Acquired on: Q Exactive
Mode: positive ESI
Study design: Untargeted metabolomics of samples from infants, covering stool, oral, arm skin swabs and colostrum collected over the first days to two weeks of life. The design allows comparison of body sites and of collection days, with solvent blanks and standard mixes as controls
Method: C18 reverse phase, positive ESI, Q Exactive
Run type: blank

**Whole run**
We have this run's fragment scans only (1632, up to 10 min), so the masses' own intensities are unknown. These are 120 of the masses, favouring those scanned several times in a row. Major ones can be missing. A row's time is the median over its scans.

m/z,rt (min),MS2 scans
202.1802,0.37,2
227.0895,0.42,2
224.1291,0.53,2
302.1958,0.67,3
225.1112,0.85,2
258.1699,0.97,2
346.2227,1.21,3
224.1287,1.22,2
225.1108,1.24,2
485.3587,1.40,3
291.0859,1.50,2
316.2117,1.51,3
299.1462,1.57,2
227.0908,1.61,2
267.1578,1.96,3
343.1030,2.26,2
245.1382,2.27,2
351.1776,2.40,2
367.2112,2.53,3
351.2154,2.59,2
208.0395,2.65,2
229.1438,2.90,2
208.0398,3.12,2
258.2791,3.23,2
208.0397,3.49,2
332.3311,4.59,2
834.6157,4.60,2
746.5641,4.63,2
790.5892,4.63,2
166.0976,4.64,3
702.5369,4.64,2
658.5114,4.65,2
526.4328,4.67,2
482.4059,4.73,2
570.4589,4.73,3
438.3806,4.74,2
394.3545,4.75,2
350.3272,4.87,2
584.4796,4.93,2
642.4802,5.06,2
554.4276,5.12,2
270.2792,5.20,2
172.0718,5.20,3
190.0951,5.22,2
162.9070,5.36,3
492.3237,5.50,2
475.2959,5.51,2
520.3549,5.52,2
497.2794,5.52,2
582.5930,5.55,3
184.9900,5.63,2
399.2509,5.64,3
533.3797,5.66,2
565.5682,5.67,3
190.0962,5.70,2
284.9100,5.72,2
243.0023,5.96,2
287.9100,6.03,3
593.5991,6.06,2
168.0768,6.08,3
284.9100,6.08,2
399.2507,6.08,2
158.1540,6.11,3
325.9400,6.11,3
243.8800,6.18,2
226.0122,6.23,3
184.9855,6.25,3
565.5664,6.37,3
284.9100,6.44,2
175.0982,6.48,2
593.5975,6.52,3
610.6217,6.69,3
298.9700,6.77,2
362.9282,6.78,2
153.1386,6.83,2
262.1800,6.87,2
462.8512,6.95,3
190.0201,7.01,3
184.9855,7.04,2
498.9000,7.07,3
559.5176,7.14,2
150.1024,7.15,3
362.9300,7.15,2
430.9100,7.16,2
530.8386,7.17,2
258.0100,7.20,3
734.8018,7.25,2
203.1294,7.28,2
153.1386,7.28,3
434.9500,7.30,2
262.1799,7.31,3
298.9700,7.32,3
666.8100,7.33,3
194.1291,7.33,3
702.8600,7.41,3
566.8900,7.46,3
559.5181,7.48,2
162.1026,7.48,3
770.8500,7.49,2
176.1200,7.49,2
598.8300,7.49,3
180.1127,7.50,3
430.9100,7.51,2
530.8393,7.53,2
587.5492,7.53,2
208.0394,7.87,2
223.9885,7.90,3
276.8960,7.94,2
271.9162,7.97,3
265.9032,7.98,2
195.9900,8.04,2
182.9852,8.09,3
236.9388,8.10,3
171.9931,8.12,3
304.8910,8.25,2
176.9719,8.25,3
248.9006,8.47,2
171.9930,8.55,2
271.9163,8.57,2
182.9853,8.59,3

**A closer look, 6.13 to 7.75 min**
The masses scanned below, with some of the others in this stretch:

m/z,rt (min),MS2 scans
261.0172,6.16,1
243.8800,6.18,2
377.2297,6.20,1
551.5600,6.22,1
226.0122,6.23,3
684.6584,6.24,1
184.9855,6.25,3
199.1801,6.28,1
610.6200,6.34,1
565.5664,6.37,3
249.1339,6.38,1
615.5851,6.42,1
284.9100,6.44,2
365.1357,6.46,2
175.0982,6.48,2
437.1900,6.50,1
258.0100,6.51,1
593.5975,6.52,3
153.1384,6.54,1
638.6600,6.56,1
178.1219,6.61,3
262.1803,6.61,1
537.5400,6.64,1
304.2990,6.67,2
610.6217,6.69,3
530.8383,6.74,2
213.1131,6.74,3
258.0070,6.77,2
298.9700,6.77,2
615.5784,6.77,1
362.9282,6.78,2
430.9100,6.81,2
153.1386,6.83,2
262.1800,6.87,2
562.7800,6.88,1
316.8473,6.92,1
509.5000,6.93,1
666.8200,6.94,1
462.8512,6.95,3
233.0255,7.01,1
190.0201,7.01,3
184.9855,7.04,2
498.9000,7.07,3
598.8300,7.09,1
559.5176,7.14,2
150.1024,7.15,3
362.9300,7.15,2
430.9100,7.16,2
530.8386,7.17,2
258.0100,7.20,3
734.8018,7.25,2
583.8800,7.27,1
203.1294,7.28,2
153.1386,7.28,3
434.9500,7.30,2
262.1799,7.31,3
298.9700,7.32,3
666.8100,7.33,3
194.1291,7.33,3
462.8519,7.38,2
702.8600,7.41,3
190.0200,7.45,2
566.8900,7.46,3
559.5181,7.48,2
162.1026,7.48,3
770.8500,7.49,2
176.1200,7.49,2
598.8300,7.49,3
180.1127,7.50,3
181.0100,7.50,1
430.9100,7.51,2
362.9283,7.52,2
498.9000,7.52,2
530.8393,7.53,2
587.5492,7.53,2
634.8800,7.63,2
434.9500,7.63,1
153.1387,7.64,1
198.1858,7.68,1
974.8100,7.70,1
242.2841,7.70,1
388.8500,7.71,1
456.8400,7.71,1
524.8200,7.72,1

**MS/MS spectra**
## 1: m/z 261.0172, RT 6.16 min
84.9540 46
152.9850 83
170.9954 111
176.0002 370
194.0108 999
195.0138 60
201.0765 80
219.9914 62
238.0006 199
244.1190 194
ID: Candidate ion formulas, none certain: C8H9N2O6S+, score 0.43; C11H6ClN4O2+, score 0.21.

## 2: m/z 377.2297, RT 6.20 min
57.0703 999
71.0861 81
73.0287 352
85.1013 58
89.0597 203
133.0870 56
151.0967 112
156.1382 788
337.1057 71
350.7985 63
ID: Fragments with one fitting formula: 133.0870 C6H13O3+, 89.0597 C4H9O2+, 85.1013 C6H13+, 73.0287 C3H5O2+, 71.0861 C5H11+, 57.0703 C4H9+. Commonly read as 89.0597 (polyethylene glycol unit), though other structures fit. Candidate ion formulas, none certain: C17H33N2O7+, score 0.15.

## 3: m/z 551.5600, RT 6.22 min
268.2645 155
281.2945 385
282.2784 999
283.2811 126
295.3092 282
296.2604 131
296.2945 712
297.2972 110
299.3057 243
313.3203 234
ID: Candidate ion formulas, none certain: C34H71N4O+, score 0.09.

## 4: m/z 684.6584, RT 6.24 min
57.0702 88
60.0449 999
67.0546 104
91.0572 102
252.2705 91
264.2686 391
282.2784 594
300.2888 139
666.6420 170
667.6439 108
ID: Fragments with one fitting formula: 67.0546 C5H7+, 60.0449 C2H6NO+, 57.0702 C4H9+.

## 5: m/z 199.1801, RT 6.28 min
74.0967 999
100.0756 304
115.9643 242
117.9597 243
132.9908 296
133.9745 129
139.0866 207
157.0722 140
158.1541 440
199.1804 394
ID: Ion formula probably C11H23N2O+. Confidence 0.78.
Fragment ions: m/z 199.1804 precursor | m/z 158.1541 C9H20NO+ loss of C2H3N | m/z 100.0756 C5H10NO+ loss of C6H13N | m/z 74.0967 C4H12N+ loss of C7H11NO

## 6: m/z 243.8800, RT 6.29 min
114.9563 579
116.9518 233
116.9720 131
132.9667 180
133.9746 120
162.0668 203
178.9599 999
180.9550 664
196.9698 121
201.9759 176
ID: Reads as inorganic or metal-containing ion. Confidence 0.80.

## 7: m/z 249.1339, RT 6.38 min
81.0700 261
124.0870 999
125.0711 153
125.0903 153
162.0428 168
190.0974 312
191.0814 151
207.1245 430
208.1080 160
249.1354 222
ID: Ion formula probably C12H17N4O2+. This ion alone may not settle the call. Confidence 0.74.
Fragment ions: m/z 249.1354 precursor | m/z 208.1080 C10H14N3O2+ loss of C2H3N | m/z 207.1245 C10H15N4O+ loss of C2H2O | m/z 191.0814 C10H11N2O2+ loss of C2H6N2 | m/z 190.0974 C10H12N3O+ loss of C2H5NO | m/z 162.0428 C8H6N2O2+• | m/z 125.0711 C6H9N2O+ loss of C6H8N2O | m/z 124.0870 C6H10N3+ loss of C6H7NO2 | m/z 81.0700 C6H9+ loss of C6H8N4O2

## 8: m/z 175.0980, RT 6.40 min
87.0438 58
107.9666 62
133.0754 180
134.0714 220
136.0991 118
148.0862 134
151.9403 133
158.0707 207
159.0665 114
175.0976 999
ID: Ion formula probably C9H11N4+. Confidence 0.58.
Fragment ions: m/z 175.0976 precursor | m/z 159.0665 C8H7N4+ loss of CH4 | m/z 158.0707 C9H8N3+ loss of NH3 | m/z 148.0862 C8H10N3+ loss of HCN | m/z 134.0714 C7H8N3+ loss of C2H3N | m/z 133.0754 C8H9N2+ loss of CH2N2

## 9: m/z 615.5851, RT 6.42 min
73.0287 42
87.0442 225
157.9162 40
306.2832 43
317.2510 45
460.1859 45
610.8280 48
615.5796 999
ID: Fragments with one fitting formula: 87.0442 C4H7O2+, 73.0287 C3H5O2+.

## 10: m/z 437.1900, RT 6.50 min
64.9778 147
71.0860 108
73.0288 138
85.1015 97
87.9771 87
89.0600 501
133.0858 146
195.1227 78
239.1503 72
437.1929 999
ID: Fragments with one fitting formula: 89.0600 C4H9O2+, 85.1015 C6H13+, 73.0288 C3H5O2+, 71.0860 C5H11+. Commonly read as 89.0600 (polyethylene glycol unit), though other structures fit. Candidate ion formulas, none certain: C19H30N2NaO8+, score 0.26.

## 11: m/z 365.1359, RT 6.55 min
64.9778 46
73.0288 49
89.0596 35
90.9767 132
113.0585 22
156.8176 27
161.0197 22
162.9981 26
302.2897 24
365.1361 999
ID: Ion formula probably C20H22NaO5+. A better scan would help confirm this.

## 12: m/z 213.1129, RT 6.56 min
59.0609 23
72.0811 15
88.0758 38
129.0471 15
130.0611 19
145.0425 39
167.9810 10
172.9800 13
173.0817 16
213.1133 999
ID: Fragments with one fitting formula: 88.0758 C4H10NO+, 72.0811 C4H10N+, 59.0609 C2H7N2+.

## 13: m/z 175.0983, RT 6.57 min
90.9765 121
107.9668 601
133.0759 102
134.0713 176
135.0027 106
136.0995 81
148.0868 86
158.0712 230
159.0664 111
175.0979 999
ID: Ion formula probably C9H11N4+.

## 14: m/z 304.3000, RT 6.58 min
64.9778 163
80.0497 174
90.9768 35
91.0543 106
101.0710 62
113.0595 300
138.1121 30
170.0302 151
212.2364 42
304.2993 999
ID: Ion formula probably C21H38N+.

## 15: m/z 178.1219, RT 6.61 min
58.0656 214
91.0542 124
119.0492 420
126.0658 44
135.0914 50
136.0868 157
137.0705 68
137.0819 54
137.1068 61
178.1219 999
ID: C11H16NO+; most likely C11H16NO as [M]+. No structure assigned. A better scan would help confirm this. Confidence 0.77.
Chance of each structure for C11H16NO [M]+: trimethyl(phenacyl)azanium, C[N+](C)(C)CC(=O)c1ccccc1 (0.26) | (3-formylphenyl)methyl-trimethylazanium, C[N+](C)(C)Cc1cccc(C=O)c1 (0.03) | (2-formylphenyl)methyl-trimethylazanium, C[N+](C)(C)Cc1ccccc1C=O (0.03) | other (0.68)
Fragment ions: m/z 178.1219 precursor | m/z 119.0492 C8H7O+ loss of C3H9N | m/z 91.0542 C7H7+ loss of C4H9NO | m/z 58.0656 C3H8N+ loss of C8H8O

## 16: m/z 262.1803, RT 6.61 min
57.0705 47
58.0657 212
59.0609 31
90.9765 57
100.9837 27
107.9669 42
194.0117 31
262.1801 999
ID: Ion formula probably C16H24NO2+. Confidence 0.64.
Chance of each structure for C16H23NO2 [M+H]+: (2,2,6,6-tetramethylpiperidin-4-yl) benzoate, CC1(C)CC(OC(=O)c2ccccc2)CC(C)(C)N1 (0.14) | other (0.86)
Fragment ions: m/z 262.1801 precursor | m/z 58.0657 C3H8N+ | m/z 57.0705 C4H9+

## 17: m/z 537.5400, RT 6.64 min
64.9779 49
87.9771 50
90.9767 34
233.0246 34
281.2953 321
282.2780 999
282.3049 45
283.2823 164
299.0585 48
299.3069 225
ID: [M+H]+ of C34H68N2O2; probably N-[2-(hexadecanoylamino)ethyl]hexadecanamide, CCCCCCCCCCCCCCCC(=O)NCCNC(=O)CCCCCCCCCCCCCCC or a near isomer. Confidence 0.71. Likely class: Fatty Acyls.
Fragment ions: m/z 299.3069 C18H39N2O+ | m/z 282.2780 C18H36NO+ | m/z 281.2953 C18H37N2+

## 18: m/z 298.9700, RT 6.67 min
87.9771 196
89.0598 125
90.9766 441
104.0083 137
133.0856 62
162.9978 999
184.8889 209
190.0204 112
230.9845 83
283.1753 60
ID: Fragments with one fitting formula: 89.0598 C4H9O2+.

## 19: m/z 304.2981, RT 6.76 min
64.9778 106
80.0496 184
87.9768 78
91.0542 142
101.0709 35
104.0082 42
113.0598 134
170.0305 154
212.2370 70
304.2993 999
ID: [M]+ of C21H38N; probably Benzododecinium, CCCCCCCCCCCC[N+](C)(C)Cc1ccccc1 or a near isomer.

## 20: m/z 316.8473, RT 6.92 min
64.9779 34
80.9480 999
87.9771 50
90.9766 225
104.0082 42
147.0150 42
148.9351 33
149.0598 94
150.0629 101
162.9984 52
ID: Reads as inorganic or metal-containing ion. Confidence 0.80.

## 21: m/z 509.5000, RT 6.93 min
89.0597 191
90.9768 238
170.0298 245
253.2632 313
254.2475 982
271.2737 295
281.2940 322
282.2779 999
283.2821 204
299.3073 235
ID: [M+H]+ of C32H64N2O2; probably N-[2-(tetradecanoylamino)ethyl]hexadecanamide, CCCCCCCCCCCCCCCC(=O)NCCNC(=O)CCCCCCCCCCCCC or a near isomer. Confidence 0.77.
Fragment ions: m/z 299.3073 C18H39N2O+ | m/z 282.2779 C18H36NO+ | m/z 281.2940 C18H37N2+ | m/z 271.2737 C16H35N2O+ | m/z 254.2475 C16H32NO+ | m/z 253.2632 C16H33N2+

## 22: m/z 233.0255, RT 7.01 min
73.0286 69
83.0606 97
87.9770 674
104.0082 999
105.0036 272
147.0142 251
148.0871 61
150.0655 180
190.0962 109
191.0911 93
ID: Fragments with one fitting formula: 73.0286 C3H5O2+.

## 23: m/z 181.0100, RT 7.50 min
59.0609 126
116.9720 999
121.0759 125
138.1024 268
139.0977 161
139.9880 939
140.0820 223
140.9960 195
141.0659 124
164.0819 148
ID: Unknown.

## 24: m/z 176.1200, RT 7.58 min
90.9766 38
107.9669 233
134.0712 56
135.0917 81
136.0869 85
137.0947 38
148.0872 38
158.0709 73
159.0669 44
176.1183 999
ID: Ion formula probably C10H14N3+. Confidence 0.88.
Fragment ions: m/z 176.1183 precursor | m/z 148.0872 C8H10N3+ loss of C2H4 | m/z 137.0947 C7H11N3+• | m/z 136.0869 C7H10N3+ loss of C3H4 | m/z 135.0917 C8H11N2+ loss of C2H3N | m/z 134.0712 C7H8N3+ loss of C3H6

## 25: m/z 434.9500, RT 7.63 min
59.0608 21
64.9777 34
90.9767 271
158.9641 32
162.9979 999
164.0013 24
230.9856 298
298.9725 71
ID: Reads as inorganic or metal-containing ion. Confidence 0.80.

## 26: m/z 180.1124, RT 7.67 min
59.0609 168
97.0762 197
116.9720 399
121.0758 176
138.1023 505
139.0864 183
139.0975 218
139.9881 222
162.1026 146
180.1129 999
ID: Ion formula probably C9H14N3O+. Confidence 0.75.
Fragment ions: m/z 180.1129 precursor | m/z 162.1026 C9H12N3+ loss of H2O | m/z 139.0864 C7H11N2O+ loss of C2H3N | m/z 138.1023 C7H12N3+ loss of C2H2O | m/z 121.0758 C7H9N2+ loss of C2H5NO | m/z 97.0762 C5H9N2+ loss of C4H5NO | m/z 59.0609 C2H7N2+ loss of C7H7NO

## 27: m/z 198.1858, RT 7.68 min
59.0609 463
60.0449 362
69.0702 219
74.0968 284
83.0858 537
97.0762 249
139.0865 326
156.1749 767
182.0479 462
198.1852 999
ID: C12H24NO+; most likely C12H23NO as [M+H]+. No structure assigned. Confidence 0.78.
Fragment ions: m/z 198.1852 precursor | m/z 156.1749 C10H22N+ loss of C2H2O | m/z 83.0858 C6H11+ loss of C6H13NO | m/z 74.0968 C4H12N+ loss of C8H12O | m/z 69.0702 C5H9+ loss of C7H15NO | m/z 60.0449 C2H6NO+ loss of C10H18

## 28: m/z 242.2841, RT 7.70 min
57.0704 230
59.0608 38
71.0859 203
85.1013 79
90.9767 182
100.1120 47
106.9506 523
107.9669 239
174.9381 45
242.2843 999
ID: The ion is C16H36N+.

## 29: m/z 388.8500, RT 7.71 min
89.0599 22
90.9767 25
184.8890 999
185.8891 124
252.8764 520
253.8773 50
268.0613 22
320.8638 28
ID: Reads as inorganic or metal-containing ion. Confidence 0.80.

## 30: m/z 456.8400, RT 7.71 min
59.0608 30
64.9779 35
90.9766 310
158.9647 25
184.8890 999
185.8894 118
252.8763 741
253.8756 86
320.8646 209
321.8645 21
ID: Reads as inorganic or metal-containing ion. Confidence 0.80.

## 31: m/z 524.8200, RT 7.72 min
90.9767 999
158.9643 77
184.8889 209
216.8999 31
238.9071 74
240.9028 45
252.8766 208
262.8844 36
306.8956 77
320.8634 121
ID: Reads as inorganic or metal-containing ion. Confidence 0.80.

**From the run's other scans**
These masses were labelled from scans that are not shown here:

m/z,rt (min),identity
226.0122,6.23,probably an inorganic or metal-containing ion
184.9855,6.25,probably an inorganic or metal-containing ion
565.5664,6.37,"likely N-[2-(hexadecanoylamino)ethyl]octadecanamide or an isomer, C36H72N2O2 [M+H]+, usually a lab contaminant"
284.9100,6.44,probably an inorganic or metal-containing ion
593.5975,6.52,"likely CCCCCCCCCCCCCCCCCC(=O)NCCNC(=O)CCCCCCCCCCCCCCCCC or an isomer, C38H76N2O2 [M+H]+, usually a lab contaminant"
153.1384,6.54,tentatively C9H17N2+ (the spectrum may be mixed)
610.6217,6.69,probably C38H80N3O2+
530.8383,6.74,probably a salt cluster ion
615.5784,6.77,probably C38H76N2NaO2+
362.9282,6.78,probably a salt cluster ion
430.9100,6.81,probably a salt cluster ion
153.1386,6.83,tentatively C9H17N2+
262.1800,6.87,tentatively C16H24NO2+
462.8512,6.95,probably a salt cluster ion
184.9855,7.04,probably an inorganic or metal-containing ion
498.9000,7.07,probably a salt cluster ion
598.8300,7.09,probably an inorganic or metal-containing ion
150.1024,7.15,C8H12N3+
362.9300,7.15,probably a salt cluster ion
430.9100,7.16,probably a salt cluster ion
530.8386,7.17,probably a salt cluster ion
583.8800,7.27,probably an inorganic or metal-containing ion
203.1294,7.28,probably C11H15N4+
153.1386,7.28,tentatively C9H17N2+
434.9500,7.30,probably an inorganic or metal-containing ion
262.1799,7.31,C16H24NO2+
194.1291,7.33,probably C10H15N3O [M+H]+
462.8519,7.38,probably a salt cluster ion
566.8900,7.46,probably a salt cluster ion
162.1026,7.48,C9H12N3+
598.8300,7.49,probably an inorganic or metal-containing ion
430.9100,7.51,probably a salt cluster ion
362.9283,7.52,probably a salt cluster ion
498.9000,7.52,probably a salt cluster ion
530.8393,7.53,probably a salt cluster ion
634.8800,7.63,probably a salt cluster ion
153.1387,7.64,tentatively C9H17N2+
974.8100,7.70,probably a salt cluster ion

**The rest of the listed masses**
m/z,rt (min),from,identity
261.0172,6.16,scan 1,not assigned
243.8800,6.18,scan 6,probably an inorganic or metal-containing ion
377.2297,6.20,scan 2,not assigned
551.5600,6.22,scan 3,not assigned
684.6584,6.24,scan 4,not assigned
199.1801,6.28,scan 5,tentatively C11H23N2O+
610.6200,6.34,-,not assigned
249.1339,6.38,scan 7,tentatively C12H17N4O2+
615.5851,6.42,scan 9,not assigned
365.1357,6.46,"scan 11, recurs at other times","tentatively C20H22NaO5+ (perhaps background, or a peak's tail)"
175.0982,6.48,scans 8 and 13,tentatively C9H11N4+
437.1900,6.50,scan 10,not assigned
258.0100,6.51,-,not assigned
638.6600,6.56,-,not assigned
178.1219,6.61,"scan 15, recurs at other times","probably C11H16NO [M]+ (perhaps background, or a peak's tail)"
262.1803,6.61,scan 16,tentatively C16H24NO2+
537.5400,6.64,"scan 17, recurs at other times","likely N-[2-(hexadecanoylamino)ethyl]hexadecanamide or an isomer, C34H68N2O2 [M+H]+, usually a lab contaminant (perhaps background, or a peak's tail)"
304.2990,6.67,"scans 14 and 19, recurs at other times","likely Benzododecinium or an isomer, C21H38N [M]+, usually a lab contaminant (perhaps background, or a peak's tail)"
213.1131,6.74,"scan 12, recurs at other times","not assigned (perhaps background, or a peak's tail)"
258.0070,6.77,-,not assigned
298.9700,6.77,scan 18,not assigned
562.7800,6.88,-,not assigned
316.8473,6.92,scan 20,probably an inorganic or metal-containing ion
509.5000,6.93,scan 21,"likely N-[2-(tetradecanoylamino)ethyl]hexadecanamide or an isomer, C32H64N2O2 [M+H]+, usually a lab contaminant"
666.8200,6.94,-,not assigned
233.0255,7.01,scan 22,not assigned
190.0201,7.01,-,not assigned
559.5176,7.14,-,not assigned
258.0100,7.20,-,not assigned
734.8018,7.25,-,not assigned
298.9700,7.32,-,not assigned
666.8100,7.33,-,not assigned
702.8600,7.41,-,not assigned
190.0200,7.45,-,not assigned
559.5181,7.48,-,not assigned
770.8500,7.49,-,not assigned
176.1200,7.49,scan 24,tentatively C10H14N3+
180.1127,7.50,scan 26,tentatively C9H14N3O+
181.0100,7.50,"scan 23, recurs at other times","not assigned (perhaps background, or a peak's tail)"
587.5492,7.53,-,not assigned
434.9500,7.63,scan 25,probably an inorganic or metal-containing ion
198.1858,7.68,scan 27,probably C12H23NO [M+H]+
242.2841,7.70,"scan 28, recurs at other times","probably C16H36N+ (perhaps background, or a peak's tail)"
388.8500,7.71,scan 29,probably an inorganic or metal-containing ion
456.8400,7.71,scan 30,probably an inorganic or metal-containing ion
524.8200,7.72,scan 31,probably an inorganic or metal-containing ion